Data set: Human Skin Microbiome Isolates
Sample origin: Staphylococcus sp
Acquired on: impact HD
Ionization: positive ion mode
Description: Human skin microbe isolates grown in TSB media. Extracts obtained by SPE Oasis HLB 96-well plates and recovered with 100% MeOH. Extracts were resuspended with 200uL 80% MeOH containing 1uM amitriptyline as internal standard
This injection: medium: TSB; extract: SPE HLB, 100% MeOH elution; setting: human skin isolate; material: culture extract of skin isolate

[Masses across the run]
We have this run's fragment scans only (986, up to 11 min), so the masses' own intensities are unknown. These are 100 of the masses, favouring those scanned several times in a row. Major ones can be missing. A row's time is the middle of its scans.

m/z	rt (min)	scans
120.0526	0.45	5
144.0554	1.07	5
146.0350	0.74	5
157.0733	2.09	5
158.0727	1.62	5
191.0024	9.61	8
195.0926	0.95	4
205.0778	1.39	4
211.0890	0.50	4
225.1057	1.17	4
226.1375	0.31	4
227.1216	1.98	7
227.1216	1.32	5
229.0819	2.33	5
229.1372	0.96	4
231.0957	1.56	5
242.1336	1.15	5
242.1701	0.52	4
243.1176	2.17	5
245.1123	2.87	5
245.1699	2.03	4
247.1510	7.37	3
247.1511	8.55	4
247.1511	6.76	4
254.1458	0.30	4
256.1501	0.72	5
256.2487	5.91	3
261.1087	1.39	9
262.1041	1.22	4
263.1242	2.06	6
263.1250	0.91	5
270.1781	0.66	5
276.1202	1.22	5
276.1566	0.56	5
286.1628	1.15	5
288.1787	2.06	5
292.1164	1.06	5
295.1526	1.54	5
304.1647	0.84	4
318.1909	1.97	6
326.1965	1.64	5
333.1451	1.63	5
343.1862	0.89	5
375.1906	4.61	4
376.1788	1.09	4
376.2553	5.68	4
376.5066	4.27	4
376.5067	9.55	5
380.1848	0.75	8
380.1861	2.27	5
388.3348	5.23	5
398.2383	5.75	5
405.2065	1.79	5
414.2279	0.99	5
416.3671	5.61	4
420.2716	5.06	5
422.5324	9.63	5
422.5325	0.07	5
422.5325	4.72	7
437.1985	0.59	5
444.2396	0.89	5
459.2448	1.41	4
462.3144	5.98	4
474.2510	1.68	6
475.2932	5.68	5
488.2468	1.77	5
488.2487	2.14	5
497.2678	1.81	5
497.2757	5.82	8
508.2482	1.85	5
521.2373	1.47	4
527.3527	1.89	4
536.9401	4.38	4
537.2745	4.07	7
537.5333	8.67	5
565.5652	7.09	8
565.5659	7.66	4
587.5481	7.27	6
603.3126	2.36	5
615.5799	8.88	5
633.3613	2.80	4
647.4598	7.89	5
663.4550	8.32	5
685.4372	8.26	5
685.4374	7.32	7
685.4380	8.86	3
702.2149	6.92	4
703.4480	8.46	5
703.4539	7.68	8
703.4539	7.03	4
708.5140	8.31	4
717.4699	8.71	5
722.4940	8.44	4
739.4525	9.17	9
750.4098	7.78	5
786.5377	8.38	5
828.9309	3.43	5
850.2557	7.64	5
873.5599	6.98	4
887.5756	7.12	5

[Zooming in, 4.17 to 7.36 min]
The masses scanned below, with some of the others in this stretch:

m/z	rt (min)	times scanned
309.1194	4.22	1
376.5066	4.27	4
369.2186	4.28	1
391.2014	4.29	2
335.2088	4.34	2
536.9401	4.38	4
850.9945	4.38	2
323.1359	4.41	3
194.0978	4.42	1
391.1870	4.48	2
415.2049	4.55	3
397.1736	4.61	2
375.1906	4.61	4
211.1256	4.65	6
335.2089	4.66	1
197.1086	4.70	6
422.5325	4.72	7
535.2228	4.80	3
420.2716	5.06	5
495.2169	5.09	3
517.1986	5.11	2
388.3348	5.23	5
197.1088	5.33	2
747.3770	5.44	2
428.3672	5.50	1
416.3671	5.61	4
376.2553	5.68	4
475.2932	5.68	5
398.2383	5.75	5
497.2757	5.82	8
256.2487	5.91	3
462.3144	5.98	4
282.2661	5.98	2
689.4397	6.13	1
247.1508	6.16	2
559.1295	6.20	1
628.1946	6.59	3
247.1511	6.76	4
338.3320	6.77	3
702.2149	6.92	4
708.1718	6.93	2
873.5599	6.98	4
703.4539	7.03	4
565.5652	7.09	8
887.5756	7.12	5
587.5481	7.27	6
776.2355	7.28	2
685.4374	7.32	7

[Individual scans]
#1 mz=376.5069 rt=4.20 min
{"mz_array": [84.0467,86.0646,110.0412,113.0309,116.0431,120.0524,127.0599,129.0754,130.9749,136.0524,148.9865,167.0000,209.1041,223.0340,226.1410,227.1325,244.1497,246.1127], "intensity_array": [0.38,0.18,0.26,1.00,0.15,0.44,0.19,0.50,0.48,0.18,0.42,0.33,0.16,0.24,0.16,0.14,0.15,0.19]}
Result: Reads as inorganic or metal-containing ion. A better scan would help confirm this. (p = 0.77)

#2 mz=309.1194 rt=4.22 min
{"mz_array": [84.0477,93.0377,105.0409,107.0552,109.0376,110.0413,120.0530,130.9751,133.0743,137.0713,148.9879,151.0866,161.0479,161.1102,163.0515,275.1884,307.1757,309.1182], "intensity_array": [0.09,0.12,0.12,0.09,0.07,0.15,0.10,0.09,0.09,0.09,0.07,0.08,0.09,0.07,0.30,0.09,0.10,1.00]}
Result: By mass alone: 151.0866 C8H11N2O+, 137.0713 C7H9N2O+.

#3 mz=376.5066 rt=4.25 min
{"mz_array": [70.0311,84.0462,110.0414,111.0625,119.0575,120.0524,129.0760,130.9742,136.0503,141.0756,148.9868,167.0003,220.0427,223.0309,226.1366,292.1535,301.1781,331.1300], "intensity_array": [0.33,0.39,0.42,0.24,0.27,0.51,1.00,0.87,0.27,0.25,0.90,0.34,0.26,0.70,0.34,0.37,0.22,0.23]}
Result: Reads as inorganic or metal-containing ion. A better scan would help confirm this. (p = 0.76)

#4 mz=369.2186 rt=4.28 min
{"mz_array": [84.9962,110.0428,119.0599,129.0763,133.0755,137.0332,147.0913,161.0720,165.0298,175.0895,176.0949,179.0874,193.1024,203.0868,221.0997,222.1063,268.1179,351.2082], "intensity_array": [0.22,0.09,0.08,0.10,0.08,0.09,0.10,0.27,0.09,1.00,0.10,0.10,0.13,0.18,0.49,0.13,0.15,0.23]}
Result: Neutral losses: H2O to 351.2082. By mass alone: 147.0913 C9H11N2+, 133.0755 C8H9N2+, 119.0599 C7H7N2+.

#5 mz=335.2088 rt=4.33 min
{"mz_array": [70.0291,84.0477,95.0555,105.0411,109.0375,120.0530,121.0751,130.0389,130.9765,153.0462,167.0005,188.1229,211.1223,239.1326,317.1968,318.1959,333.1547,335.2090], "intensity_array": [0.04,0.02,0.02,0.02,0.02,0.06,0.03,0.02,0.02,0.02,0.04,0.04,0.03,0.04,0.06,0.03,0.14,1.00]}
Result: Neutral losses: H2O to 317.1968. By mass alone: 70.0291 C3H4NO+.

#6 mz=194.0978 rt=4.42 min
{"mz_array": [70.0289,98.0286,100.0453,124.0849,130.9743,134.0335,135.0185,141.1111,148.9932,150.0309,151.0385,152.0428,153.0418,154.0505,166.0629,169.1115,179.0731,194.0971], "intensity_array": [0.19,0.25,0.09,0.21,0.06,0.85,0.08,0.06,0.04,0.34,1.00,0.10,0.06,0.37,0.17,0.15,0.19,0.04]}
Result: No confident match or formula.

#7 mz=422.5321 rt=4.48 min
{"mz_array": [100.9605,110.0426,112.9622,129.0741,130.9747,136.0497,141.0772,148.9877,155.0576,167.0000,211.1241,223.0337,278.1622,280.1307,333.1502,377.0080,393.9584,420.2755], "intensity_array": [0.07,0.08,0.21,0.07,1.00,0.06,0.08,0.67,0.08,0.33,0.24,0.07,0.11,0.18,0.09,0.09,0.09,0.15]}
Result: Reads as inorganic or metal-containing ion. (p = 0.80)

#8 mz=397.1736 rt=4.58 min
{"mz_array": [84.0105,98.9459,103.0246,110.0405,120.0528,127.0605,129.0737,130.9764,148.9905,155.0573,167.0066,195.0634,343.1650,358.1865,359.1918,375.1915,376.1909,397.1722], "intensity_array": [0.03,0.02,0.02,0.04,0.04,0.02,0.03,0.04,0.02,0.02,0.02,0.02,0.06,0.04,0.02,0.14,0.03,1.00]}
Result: Ion formula probably C20H26N2NaO5+. A better scan would help confirm this.

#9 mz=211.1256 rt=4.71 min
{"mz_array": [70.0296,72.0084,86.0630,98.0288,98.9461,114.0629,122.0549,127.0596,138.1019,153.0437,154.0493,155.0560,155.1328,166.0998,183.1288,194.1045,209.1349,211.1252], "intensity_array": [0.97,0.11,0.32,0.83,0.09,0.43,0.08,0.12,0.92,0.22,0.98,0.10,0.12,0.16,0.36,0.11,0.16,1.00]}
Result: No confident match or formula.

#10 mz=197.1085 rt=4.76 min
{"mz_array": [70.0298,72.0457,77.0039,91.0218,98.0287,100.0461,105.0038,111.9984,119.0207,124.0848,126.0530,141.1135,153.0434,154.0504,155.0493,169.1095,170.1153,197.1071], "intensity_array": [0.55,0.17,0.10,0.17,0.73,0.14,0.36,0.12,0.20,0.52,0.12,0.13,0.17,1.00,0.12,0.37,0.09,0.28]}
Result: Not annotated.

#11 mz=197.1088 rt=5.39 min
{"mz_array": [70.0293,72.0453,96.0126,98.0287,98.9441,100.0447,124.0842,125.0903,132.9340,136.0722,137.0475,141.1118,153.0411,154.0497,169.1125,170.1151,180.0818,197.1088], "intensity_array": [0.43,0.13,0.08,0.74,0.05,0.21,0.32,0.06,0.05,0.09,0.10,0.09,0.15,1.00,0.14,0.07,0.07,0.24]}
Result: Neutral losses: CO to 169.1125.

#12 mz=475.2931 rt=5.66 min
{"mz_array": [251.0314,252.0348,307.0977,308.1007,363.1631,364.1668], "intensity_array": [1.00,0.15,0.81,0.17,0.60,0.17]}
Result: Ion formula probably C26H35N8O+. This ion alone may not settle the call. Some main peaks are unassigned, so the spectrum may be mixed.

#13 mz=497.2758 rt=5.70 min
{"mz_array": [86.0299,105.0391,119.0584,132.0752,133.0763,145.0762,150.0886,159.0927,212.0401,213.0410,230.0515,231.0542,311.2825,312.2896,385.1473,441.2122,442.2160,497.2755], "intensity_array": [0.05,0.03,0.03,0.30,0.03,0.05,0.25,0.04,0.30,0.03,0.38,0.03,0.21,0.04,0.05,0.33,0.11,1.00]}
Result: Ion formula probably C26H34N8NaO+. A better scan would help confirm this.

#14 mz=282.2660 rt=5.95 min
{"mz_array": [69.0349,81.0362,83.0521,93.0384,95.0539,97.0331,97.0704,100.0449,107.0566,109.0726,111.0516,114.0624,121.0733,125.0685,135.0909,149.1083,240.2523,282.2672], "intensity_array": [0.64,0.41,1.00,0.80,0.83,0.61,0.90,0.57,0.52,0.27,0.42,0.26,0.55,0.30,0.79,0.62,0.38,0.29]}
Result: No annotation.

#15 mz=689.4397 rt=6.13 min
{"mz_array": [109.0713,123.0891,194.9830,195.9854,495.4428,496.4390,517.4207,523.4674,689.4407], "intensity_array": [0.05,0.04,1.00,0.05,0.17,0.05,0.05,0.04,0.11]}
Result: Ion formula C34H67NaO10P+; adduct and structure open. This ion alone may not settle the call.

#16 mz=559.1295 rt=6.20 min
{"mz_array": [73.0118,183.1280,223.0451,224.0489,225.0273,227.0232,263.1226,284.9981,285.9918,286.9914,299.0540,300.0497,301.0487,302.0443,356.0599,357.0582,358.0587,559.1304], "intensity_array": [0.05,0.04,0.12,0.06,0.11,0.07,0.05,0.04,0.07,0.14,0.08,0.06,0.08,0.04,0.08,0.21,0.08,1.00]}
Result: Ion formula probably C26H25ClN6NaO3S+. A better scan would help confirm this. (p = 0.69).
Peaks:
559.1304 = precursor
299.0540 = C15H8N4NaO2+
285.9918 = C10H6ClN5NaS+
225.0273 = C10H6N2NaO3+
Structure candidates for C26H25ClN6O3S [M+Na]+, most likely first:
N#CCCN(C1CCCC1)S(=O)(=O)c1ccc(Nc2ncc3c(n2)-c2ccc(Cl)cc2NC(=O)C3)cc1: 8%
[C-]#[N+]CCN(C1CCCC1)S(=O)(=O)c1ccc(Nc2ncc3c(n2)-c2ccc(Cl)cc2NC(=O)C3)cc1: 3%
something else: 89%

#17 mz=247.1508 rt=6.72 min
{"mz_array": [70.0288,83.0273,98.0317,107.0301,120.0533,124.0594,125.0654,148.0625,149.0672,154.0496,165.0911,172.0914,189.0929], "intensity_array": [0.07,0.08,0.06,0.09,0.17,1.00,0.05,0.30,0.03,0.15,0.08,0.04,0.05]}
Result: No annotation.

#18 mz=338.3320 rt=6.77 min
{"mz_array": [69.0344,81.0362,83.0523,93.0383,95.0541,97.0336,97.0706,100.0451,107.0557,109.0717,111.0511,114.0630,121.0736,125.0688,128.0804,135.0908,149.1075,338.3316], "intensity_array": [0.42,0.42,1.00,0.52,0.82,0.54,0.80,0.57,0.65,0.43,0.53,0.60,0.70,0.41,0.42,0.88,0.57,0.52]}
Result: Not annotated.

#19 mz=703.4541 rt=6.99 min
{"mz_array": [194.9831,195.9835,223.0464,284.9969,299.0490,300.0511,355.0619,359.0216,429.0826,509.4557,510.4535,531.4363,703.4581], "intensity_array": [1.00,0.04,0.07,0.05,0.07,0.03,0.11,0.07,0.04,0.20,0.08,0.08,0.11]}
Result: Ion formula probably C35H69NaO10P+. This ion alone may not settle the call.

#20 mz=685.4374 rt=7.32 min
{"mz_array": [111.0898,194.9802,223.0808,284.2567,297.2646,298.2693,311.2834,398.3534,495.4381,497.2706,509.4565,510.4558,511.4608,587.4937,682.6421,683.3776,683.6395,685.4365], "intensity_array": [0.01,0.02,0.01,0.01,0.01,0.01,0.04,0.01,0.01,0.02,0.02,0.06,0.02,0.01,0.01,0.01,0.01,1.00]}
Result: Ion formula probably C37H67O7P2+. A better scan would help confirm this.

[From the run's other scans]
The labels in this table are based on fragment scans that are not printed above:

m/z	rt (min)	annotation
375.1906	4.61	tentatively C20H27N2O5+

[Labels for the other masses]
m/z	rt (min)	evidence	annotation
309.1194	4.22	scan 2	no label
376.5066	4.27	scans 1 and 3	probably an inorganic or metal-containing ion
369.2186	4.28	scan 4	no label
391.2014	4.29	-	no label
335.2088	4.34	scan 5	no label
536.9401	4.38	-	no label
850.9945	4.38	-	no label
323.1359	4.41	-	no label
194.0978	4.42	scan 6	no label
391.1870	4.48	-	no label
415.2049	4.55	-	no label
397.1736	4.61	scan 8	tentatively C20H26N2NaO5+
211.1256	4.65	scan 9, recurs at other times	no label (perhaps background, or a peak's tail)
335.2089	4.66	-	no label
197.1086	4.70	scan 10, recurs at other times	no label (perhaps background, or a peak's tail)
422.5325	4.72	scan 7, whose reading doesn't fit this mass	no label
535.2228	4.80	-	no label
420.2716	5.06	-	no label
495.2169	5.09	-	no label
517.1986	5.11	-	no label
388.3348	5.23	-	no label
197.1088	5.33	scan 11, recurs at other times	no label (perhaps background, or a peak's tail)
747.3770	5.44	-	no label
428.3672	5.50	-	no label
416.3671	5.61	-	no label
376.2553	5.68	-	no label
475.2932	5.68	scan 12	tentatively C26H35N8O+ (the spectrum may be mixed)
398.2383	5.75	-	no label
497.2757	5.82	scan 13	tentatively C26H34N8NaO+
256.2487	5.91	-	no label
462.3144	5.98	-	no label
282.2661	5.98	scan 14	no label
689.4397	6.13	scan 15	probably C34H67NaO10P+
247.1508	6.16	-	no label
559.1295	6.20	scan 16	tentatively C26H25ClN6NaO3S+
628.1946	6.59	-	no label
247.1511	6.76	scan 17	no label
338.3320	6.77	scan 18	no label
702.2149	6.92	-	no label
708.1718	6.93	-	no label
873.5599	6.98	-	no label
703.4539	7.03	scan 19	tentatively C35H69NaO10P+
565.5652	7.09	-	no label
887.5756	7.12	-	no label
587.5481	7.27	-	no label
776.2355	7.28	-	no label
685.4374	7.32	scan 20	tentatively C37H67O7P2+